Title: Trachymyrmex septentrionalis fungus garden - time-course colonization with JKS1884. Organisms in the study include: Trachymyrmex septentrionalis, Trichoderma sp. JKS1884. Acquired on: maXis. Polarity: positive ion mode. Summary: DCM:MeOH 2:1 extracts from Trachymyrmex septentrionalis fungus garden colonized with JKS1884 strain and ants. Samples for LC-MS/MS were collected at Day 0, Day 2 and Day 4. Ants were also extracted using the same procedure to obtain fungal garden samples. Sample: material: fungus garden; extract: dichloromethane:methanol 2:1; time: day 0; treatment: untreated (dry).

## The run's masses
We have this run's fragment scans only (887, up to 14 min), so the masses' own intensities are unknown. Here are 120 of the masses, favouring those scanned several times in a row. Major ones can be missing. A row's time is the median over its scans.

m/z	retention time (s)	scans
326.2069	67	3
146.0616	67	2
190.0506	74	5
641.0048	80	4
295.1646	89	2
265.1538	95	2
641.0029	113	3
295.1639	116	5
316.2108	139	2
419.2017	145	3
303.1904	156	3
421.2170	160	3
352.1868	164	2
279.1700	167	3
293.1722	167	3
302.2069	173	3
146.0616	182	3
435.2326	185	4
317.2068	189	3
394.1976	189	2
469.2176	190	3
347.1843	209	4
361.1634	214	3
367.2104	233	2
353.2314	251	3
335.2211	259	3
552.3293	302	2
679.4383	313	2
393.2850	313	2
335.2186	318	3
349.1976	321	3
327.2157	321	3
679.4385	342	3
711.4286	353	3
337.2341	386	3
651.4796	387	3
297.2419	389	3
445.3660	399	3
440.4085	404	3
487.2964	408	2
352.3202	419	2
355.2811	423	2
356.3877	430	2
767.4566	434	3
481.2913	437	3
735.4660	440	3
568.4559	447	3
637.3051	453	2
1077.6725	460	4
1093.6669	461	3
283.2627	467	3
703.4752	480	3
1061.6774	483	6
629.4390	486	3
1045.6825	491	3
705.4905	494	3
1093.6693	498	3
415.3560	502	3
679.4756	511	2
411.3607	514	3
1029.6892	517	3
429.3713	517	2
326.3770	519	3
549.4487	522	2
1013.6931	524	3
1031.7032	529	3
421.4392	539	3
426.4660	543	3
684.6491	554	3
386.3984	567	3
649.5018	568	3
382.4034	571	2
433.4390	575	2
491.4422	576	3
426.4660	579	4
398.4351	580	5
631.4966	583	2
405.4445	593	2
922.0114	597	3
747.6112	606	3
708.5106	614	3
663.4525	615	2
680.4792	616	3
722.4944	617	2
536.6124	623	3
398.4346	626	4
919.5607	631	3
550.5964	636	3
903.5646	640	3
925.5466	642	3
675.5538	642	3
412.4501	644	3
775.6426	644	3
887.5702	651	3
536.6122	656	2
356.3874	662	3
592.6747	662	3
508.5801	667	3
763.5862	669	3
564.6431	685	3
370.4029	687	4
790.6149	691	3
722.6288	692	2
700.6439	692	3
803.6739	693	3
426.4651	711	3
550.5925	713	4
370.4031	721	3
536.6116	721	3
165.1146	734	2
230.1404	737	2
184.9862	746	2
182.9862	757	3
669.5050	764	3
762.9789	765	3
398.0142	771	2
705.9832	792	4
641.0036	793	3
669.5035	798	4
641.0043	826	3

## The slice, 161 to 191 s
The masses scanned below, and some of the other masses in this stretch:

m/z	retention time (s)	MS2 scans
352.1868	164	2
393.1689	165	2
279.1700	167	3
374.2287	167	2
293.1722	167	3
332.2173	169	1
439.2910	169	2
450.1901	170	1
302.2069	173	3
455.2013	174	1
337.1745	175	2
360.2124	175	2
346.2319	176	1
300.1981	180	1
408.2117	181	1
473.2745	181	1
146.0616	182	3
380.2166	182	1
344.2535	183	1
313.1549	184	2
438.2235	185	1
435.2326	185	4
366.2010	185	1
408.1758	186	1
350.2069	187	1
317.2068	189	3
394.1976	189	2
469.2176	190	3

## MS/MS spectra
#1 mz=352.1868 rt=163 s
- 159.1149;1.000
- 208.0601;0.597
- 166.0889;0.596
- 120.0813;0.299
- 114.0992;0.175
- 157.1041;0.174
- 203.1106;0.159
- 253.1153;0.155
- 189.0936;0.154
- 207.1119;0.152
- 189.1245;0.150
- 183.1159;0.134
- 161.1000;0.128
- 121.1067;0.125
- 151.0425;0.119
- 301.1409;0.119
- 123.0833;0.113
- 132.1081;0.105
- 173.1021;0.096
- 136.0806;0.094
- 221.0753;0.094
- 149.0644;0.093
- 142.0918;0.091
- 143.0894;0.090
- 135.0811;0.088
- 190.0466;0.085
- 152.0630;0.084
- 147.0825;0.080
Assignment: Ion formula probably C17H26N3O5+. A better scan would help confirm this. Much of the strong signal is not assigned to this ion.

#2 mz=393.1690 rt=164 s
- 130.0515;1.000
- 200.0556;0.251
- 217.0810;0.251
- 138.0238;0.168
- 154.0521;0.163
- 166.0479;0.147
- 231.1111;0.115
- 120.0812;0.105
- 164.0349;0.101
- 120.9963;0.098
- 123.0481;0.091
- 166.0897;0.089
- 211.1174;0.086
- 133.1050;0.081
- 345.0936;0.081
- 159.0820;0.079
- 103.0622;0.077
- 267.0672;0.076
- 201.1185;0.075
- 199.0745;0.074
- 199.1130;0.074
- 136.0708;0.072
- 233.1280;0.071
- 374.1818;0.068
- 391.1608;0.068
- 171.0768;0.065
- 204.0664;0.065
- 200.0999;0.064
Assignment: C16H29N2O7S+; most likely C16H28N2O7S as [M+H]+. No structure assigned. A better scan would help confirm this.
Annotated peaks:
267.0672 C8H15N2O6S+ (C8H14O lost)
204.0664 C11H10NO3+
200.0556 C8H10NO5+ (C8H19NO2S lost)
199.1130 C14H15O+
199.0745 C5H15N2O4S+ (C11H14O3 lost)
171.0768 C7H11N2O3+
166.0897 C6H16NO2S+
164.0349 C8H6NO3+
159.0820 C11H11O+
133.1050 C7H17S+
130.0515 C5H8NO3+
123.0481 C4H11O2S+
120.9963 C3H5O3S+
120.0812 C8H10N+

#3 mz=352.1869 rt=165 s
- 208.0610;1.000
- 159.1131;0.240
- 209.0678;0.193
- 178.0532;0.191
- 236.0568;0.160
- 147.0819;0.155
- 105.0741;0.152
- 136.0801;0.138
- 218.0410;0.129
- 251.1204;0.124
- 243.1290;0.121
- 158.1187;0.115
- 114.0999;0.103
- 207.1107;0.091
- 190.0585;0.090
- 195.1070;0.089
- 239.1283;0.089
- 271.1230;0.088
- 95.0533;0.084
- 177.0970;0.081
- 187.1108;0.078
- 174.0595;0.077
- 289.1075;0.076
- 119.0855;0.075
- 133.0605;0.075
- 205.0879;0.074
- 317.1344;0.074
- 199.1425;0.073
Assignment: C17H26N3O5+; most likely C17H25N3O5 as [M+H]+. No structure assigned. A better scan would help confirm this.
Annotated peaks:
251.1204 C16H15N2O+
239.1283 C13H19O4+ (C4H7N3O lost)
236.0568 C11H10NO5+ (C6H16N2 lost)
208.0610 C10H10NO4+ (C7H16N2O lost)
205.0879 C12H13O3+ (C5H13N3O2 lost)
159.1131 C7H15N2O2+ (C10H11NO3 lost)
158.1187 C8H16NO2+ (C9H10N2O3 lost)
147.0819 C10H11O+
133.0605 C4H9N2O3+
119.0855 C9H11+

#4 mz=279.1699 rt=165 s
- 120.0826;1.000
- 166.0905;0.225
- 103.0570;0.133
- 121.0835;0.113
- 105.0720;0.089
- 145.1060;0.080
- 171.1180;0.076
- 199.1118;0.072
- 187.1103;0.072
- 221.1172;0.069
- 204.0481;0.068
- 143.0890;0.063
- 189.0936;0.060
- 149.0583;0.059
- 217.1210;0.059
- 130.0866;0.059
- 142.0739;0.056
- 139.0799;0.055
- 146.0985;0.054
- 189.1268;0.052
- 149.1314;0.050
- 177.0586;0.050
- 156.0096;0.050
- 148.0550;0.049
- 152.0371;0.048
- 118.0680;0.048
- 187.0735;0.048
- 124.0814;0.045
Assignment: Composition C15H23N2O3+; not identified further. A better scan would help confirm this. Much of the strong signal is not assigned to this ion.

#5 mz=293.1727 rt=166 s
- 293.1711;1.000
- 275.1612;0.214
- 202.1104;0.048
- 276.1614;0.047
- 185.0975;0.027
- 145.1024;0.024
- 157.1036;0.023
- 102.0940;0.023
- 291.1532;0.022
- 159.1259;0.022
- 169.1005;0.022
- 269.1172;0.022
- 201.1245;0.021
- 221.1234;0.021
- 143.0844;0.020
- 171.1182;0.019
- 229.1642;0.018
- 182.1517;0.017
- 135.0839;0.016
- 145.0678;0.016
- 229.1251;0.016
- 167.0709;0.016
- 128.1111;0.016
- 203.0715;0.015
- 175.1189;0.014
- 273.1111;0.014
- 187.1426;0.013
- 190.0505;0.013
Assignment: Neutral losses: C3H9NO2 to 202.1104.

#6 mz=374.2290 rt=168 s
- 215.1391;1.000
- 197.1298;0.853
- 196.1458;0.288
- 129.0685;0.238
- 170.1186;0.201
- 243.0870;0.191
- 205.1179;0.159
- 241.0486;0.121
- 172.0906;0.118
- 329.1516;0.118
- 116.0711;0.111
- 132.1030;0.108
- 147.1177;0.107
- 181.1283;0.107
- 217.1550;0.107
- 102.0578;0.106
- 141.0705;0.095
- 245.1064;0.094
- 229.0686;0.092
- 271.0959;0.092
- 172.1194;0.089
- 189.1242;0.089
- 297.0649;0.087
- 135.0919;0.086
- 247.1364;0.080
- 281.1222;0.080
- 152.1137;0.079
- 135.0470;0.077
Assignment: C17H32N3O6+; most likely C17H31N3O6 as [M+H]+. No structure assigned. A better scan would help confirm this.
Annotated peaks:
243.0870 C11H15O6+ (C6H17N3 lost)
217.1550 C10H21N2O3+ (C7H11NO3 lost)
215.1391 C10H19N2O3+ (C7H13NO3 lost)
197.1298 C10H17N2O2+ (C7H15NO4 lost)
196.1458 C10H18N3O+ (C7H14O5 lost)
189.1242 C8H17N2O3+ (C9H15NO3 lost)
170.1186 C9H16NO2+
147.1177 C11H15+
141.0705 C11H9+
135.0919 C8H11N2+
132.1030 C6H14NO2+
116.0711 C5H10NO2+

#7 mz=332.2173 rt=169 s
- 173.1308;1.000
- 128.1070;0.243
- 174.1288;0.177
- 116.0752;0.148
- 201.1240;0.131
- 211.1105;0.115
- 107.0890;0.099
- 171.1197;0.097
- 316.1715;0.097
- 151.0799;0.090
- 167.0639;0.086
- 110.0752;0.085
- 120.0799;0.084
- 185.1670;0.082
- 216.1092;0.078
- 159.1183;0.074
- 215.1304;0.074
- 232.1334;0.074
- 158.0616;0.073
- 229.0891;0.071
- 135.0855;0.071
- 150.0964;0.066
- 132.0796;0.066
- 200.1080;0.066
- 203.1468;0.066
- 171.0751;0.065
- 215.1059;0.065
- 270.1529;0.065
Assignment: Ion formula probably C15H30N3O5+.

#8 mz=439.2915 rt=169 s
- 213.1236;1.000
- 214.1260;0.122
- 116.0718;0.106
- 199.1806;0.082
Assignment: [M+H]+ of C22H38N4O5; a weak lead is CCC(C)C(N)C(=O)NC(CC(C)C)C(=O)N1CCCC1C(=O)N1CCCC1C(=O)O or something close to it. Class: Polypeptides.
Annotated peaks:
213.1236 C10H17N2O3+
199.1806 C11H23N2O+
116.0718 C5H10NO2+
Ranked candidates for C22H38N4O5 [M+H]+:
0.15 CCC(C)C(N)C(=O)NC(CC(C)C)C(=O)N1CCCC1C(=O)N1CCCC1C(=O)O
0.06 CCC(C)C(NC(=O)C(N)CC(C)C)C(=O)N1CCCC1C(=O)N1CCCC1C(=O)O (in silico)
0.05 CC(C)CC(N)C(=O)NC(CC(C)C)C(=O)N1CCCC1C(=O)N1CCCC1C(=O)O (in silico)
0.04 CCC(C)C(N)C(=O)NC(C(=O)N1CCCC1C(=O)N1CCCC1C(=O)O)C(C)CC (in silico)
0.70 other

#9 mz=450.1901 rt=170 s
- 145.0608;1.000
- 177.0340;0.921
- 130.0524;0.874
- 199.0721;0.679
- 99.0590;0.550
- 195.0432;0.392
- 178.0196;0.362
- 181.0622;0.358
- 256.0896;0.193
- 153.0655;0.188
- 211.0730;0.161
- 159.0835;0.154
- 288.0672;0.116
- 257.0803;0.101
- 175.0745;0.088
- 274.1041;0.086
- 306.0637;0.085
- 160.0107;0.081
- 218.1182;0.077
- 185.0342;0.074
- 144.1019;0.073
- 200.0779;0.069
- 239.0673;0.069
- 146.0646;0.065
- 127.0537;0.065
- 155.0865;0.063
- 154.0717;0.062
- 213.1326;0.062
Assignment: C18H32N3O8S+; most likely C18H31N3O8S as [M+H]+. No structure assigned. Class: Carboxylic acids and derivatives.
Annotated peaks:
306.0637 C11H16NO7S+ (C7H16N2O lost)
288.0672 C10H14N3O5S+ (C8H18O3 lost)
274.1041 C10H16N3O6+ (C8H16O2S lost)
257.0803 C7H17N2O6S+ (C11H15NO2 lost)
256.0896 C11H16N2O3S+•
239.0673 C10H11N2O5+
218.1182 C13H16NO2+
213.1326 C12H21OS+
211.0730 C9H11N2O4+
199.0721 C8H11N2O4+
181.0622 C8H9N2O3+
178.0196 C8H6N2OS+•
155.0865 C12H11+
145.0608 C5H9N2O3+
144.1019 C7H14NO2+
130.0524 C8H6N2+•

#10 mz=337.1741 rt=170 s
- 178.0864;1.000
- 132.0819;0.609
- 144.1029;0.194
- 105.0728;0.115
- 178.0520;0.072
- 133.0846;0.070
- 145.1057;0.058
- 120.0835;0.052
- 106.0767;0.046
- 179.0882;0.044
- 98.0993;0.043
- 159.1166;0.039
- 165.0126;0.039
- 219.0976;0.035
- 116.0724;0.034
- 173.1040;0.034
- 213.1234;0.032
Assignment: C17H25N2O5+; most likely C17H24N2O5 as [M+H]+. No structure assigned. Class: Carboxylic acids and derivatives.
Annotated peaks:
178.0864 C10H12NO2+ (C7H13NO3 lost)
178.0520 C9H8NO3+ (C8H17NO2 lost)
144.1029 C7H14NO2+ (C10H11NO3 lost)
132.0819 C9H10N+
Ranked candidates for C17H24N2O5 [M+H]+:
0.49 CC(C)CC(NC(=O)C(Cc1ccccc1)NCC(=O)O)C(=O)O
0.05 CC(C)CC(NC(=O)CNC(Cc1ccccc1)C(=O)O)C(=O)O (in silico)
0.46 other

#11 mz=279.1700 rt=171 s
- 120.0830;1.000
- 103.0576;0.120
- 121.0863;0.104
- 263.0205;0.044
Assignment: Composition C15H23N2O3+; not identified further. A better scan would help confirm this. Much of the strong signal is not assigned to this ion.

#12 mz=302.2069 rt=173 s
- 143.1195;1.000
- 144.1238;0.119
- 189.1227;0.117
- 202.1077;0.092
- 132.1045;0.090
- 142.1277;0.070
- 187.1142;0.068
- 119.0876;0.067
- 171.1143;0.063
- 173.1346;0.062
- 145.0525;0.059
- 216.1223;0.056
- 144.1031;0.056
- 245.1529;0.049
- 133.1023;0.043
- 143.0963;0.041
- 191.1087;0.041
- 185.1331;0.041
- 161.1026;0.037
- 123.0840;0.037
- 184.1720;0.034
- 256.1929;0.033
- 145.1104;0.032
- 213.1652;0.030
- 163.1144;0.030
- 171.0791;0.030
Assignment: Ranked ion formulas (unconfirmed): C14H28N3O4+ 0.11. Low-mass fragments fit 144.1031 C7H14NO2+.

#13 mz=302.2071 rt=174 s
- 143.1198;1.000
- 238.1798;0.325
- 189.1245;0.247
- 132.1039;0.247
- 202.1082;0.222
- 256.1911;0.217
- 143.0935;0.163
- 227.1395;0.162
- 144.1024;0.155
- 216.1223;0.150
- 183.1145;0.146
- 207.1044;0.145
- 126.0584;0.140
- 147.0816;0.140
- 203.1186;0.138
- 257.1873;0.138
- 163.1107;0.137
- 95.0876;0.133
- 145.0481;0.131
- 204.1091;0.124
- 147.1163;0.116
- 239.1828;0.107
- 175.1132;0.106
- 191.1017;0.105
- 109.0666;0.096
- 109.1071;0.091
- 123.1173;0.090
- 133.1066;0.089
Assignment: Ion formula probably C14H28N3O4+. This spectrum alone may not be enough to confirm it.

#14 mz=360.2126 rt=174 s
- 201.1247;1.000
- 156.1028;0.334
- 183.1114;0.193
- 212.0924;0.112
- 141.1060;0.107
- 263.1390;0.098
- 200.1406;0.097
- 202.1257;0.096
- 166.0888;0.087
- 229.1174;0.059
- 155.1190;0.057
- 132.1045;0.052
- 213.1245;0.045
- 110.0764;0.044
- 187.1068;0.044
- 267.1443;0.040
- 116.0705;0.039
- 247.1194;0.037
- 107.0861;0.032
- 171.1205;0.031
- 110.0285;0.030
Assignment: C16H30N3O6+; most likely C16H29N3O6 as [M+H]+. No structure assigned.
Annotated peaks:
263.1390 C14H19N2O3+
213.1245 C10H17N2O3+ (C6H13NO3 lost)
212.0924 C10H14NO4+ (C6H16N2O2 lost)
201.1247 C9H17N2O3+ (C7H13NO3 lost)
200.1406 C9H18N3O2+ (C7H12O4 lost)
156.1028 C8H14NO2+
155.1190 C8H15N2O+

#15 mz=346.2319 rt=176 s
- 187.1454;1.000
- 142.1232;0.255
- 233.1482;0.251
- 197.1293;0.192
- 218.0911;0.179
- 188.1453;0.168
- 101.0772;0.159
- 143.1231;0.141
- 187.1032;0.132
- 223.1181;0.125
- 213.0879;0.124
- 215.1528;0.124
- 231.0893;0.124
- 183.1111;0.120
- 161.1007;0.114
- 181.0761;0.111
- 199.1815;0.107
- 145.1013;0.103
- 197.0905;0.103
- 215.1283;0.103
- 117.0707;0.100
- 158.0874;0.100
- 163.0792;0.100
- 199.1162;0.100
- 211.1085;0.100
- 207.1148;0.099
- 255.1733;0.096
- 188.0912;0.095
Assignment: Low-mass fragments fit 145.1013 C11H13+, 117.0707 C9H9+.

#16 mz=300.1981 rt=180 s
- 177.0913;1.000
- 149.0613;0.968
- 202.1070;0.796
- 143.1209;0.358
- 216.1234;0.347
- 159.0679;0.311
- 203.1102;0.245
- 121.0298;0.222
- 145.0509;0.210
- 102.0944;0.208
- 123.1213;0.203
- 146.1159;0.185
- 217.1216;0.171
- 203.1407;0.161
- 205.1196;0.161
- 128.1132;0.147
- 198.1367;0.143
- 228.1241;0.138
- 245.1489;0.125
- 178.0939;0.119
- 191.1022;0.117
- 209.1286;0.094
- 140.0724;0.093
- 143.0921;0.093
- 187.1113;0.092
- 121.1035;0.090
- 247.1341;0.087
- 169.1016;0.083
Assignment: Low-mass fragments fit 169.1016 C13H13+, 140.0724 C7H10NO2+.

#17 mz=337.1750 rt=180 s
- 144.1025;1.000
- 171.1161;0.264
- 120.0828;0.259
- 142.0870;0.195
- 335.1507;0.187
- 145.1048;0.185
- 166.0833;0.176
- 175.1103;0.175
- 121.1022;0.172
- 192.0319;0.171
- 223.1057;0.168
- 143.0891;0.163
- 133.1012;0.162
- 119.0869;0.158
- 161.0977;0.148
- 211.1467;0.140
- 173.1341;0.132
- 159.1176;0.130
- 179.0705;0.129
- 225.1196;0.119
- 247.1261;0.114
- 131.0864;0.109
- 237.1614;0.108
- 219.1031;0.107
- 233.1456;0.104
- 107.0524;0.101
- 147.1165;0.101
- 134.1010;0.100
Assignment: C17H25N2O5+; most likely C17H24N2O5 as [M+H]+. No structure assigned. Class: Carboxylic acids and derivatives. A better scan would help confirm this.
Annotated peaks:
237.1614 C13H21N2O2+ (C4H4O3 lost)
219.1031 C13H15O3+ (C4H10N2O2 lost)
179.0705 C10H11O3+ (C7H14N2O2 lost)
173.1341 C13H17+ (C4H8N2O5 lost)
161.0977 C11H13O+ (C6H12N2O4 lost)
159.1176 C12H15+ (C5H10N2O5 lost)
147.1165 C11H15+ (C6H10N2O5 lost)
144.1025 C7H14NO2+ (C10H11NO3 lost)
142.0870 C7H12NO2+ (C10H13NO3 lost)
133.1012 C10H13+
131.0864 C10H11+
121.1022 C9H13+
119.0869 C9H11+
Ranked candidates for C17H24N2O5 [M+H]+:
0.44 CC(C)CC(NC(=O)C(Cc1ccccc1)NCC(=O)O)C(=O)O
0.04 CC(C)CC(NC(=O)CNC(Cc1ccccc1)C(=O)O)C(=O)O (in silico)
0.52 other

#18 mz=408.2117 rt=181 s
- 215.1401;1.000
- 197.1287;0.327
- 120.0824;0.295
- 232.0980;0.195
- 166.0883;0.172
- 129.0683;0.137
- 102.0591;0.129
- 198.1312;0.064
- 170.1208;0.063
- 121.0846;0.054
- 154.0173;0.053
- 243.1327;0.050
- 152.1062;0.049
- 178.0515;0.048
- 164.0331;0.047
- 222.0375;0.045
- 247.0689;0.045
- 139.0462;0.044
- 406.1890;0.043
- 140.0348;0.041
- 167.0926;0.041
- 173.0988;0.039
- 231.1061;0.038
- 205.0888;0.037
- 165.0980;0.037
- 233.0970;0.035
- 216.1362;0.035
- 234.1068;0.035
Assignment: [M+H]+ of C20H29N3O6; a weak lead is Glu-Ile-Phe, CCC(C)C(NC(=O)C(N)CCC(=O)O)C(=O)NC(Cc1ccccc1)C(=O)O or something close to it. Class: Polypeptides.
Annotated peaks:
232.0980 C13H14NO3+ (C7H16N2O3 lost)
215.1401 C10H19N2O3+ (C10H11NO3 lost)
197.1287 C10H17N2O2+
178.0515 C9H8NO3+
140.0348 C6H6NO3+
120.0824 C8H10N+
Ranked candidates for C20H29N3O6 [M+H]+:
0.23 Glu-Ile-Phe, CCC(C)C(NC(=O)C(N)CCC(=O)O)C(=O)NC(Cc1ccccc1)C(=O)O
0.05 Glu-Leu-Phe, CC(C)CC(NC(=O)C(N)CCC(=O)O)C(=O)NC(Cc1ccccc1)C(=O)O
0.72 other

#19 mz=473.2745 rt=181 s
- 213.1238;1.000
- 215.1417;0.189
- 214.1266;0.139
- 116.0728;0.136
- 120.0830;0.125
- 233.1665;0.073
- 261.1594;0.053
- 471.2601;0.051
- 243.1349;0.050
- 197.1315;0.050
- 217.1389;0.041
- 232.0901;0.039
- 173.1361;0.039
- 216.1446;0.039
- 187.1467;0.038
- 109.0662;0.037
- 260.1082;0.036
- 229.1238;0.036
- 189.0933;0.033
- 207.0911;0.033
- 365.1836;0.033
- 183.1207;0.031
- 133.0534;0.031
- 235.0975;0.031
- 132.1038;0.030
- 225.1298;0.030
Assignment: Ion formula probably C25H37N4O5+.
Annotated peaks:
261.1594 C15H21N2O2+
243.1349 C11H19N2O4+
233.1665 C14H21N2O+
215.1417 C13H17N3+•
213.1238 C10H17N2O3+
Ranked candidates for C25H36N4O5 [M+H]+:
0.19 Ile-Phe-Pro-Pro, CCC(C)C(N)C(=O)NC(Cc1ccccc1)C(=O)N1CCCC1C(=O)N1CCCC1C(=O)O
0.04 CC(C)CC(N)C(=O)NC(Cc1ccccc1)C(=O)N1CCCC1C(=O)N1CCCC1C(=O)O (in silico)
0.03 CC(C)CC(NC(=O)C(N)Cc1ccccc1)C(=O)N1CCCC1C(=O)N1CCCC1C(=O)O (in silico)
0.74 other

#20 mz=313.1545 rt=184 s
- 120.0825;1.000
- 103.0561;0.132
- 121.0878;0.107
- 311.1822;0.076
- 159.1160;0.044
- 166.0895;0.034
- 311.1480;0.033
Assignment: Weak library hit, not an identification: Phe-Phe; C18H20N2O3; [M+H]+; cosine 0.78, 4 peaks. Low-mass fragments fit 120.0825 C8H10N+.

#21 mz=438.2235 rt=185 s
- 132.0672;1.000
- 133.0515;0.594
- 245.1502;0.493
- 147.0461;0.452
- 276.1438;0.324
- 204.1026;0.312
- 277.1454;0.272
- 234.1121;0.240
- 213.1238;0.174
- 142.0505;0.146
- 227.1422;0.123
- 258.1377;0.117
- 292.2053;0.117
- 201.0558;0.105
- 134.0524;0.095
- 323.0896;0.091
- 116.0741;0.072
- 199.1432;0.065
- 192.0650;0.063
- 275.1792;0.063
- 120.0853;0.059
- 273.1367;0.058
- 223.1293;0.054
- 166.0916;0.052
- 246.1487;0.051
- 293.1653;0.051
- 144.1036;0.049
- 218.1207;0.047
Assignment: C21H32N3O7+; most likely C21H31N3O7 as [M+H]+. No structure assigned.
Annotated peaks:
323.0896 C14H15N2O7+ (C7H17N lost)
293.1653 C19H21N2O+
277.1454 C16H21O4+ (C5H11N3O3 lost)
276.1438 C12H22NO6+ (C9H10N2O lost)
258.1377 C15H18N2O2+•
246.1487 C15H20NO2+ (C6H12N2O5 lost)
245.1502 C11H21N2O4+ (C10H11NO3 lost)
234.1121 C13H16NO3+
227.1422 C14H17N3+•
223.1293 C8H19N2O5+
213.1238 C10H17N2O3+
204.1026 C12H14NO2+
201.0558 C12H9O3+
144.1036 C7H14NO2+
142.0505 C6H8NO3+
132.0672 C5H10NO3+

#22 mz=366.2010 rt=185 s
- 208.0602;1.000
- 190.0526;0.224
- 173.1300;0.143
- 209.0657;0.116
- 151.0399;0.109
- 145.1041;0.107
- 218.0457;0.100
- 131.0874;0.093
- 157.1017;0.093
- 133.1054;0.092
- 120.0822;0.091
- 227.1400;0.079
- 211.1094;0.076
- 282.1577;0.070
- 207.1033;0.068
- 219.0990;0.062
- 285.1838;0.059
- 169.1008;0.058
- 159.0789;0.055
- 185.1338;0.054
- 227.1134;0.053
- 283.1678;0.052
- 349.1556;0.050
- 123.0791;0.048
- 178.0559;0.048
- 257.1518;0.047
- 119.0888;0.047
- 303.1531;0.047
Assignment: Ion formula probably C18H28N3O5+.
Annotated peaks:
285.1838 C14H25N2O4+ (C4H3NO lost)
283.1678 C14H23N2O4+ (C4H5NO lost)
257.1518 C12H21N2O4+ (C6H7NO lost)
227.1400 C11H19N2O3+ (C7H9NO2 lost)
219.0990 C8H15N2O5+ (C10H13N lost)
211.1094 C10H15N2O3+ (C8H13NO2 lost)
208.0602 C10H10NO4+ (C8H18N2O lost)
207.1033 C12H15O3+ (C6H13N3O2 lost)
185.1338 C14H17+ (C4H11N3O5 lost)
173.1300 C8H17N2O2+ (C10H11NO3 lost)
157.1017 C12H13+
151.0399 C8H7O3+
120.0822 C8H10N+

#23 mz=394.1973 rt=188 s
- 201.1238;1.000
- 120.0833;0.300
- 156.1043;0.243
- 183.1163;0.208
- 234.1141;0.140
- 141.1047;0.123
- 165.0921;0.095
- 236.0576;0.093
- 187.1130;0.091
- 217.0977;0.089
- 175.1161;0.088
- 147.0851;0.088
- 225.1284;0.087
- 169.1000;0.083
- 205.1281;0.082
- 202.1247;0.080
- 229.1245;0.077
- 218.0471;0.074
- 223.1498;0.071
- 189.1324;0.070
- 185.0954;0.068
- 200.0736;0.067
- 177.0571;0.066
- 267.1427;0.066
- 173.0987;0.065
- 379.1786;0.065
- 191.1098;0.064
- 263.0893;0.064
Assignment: Ion formula probably C19H28N3O6+.
Annotated peaks:
236.0576 C11H10NO5+ (C8H18N2O lost)
234.1141 C13H16NO3+ (C6H12N2O3 lost)
229.1245 C15H17O2+ (C4H11N3O4 lost)
225.1284 C16H17O+ (C3H11N3O5 lost)
223.1498 C17H19+ (C2H9N3O6 lost)
218.0471 C11H8NO4+ (C8H20N2O2 lost)
217.0977 C12H13N2O2+ (C7H15NO4 lost)
201.1238 C9H17N2O3+ (C10H11NO3 lost)
187.1130 C13H15O+
165.0921 C10H13O2+
Ranked candidates for C19H27N3O6 [M+H]+:
0.19 Asp-Leu-Phe, CC(C)CC(NC(=O)C(N)CC(=O)O)C(=O)NC(Cc1ccccc1)C(=O)O
0.06 Leu-Asp-Phe, CC(C)CC(N)C(=O)NC(CC(=O)O)C(=O)NC(Cc1ccccc1)C(=O)O
0.05 Asp-Ile-Phe, CCC(C)C(NC(=O)C(N)CC(=O)O)C(=O)NC(Cc1ccccc1)C(=O)O
0.70 other

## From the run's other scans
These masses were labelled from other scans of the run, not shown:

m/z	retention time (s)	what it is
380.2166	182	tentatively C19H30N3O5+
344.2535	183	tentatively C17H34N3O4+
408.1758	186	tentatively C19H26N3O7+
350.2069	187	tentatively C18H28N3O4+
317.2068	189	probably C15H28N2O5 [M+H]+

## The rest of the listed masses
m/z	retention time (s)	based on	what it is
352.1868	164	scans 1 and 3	probably C17H25N3O5 [M+H]+
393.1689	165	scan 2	probably C16H28N2O7S [M+H]+
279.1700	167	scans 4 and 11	probably C15H23N2O3+ (the spectrum may be mixed)
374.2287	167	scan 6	probably C17H31N3O6 [M+H]+
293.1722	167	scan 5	not assigned
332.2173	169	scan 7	tentatively C15H30N3O5+
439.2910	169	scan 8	tentatively CCC(C)C(N)C(=O)NC(CC(C)C)C(=O)N1CCCC1C(=O)N1CCCC1C(=O)O or an isomer, C22H38N4O5 [M+H]+
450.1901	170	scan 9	probably C18H31N3O8S [M+H]+
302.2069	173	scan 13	tentatively C14H28N3O4+
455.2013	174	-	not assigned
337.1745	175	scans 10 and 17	probably C17H24N2O5 [M+H]+
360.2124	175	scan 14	probably C16H29N3O6 [M+H]+
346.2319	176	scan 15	not assigned
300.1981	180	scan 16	not assigned
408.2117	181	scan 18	tentatively Glu-Ile-Phe or an isomer, C20H29N3O6 [M+H]+
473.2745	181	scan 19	tentatively C25H37N4O5+
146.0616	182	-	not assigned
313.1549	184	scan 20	not assigned
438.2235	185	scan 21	probably C21H31N3O7 [M+H]+
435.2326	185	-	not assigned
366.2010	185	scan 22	tentatively C18H28N3O5+
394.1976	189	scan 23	tentatively C19H28N3O6+
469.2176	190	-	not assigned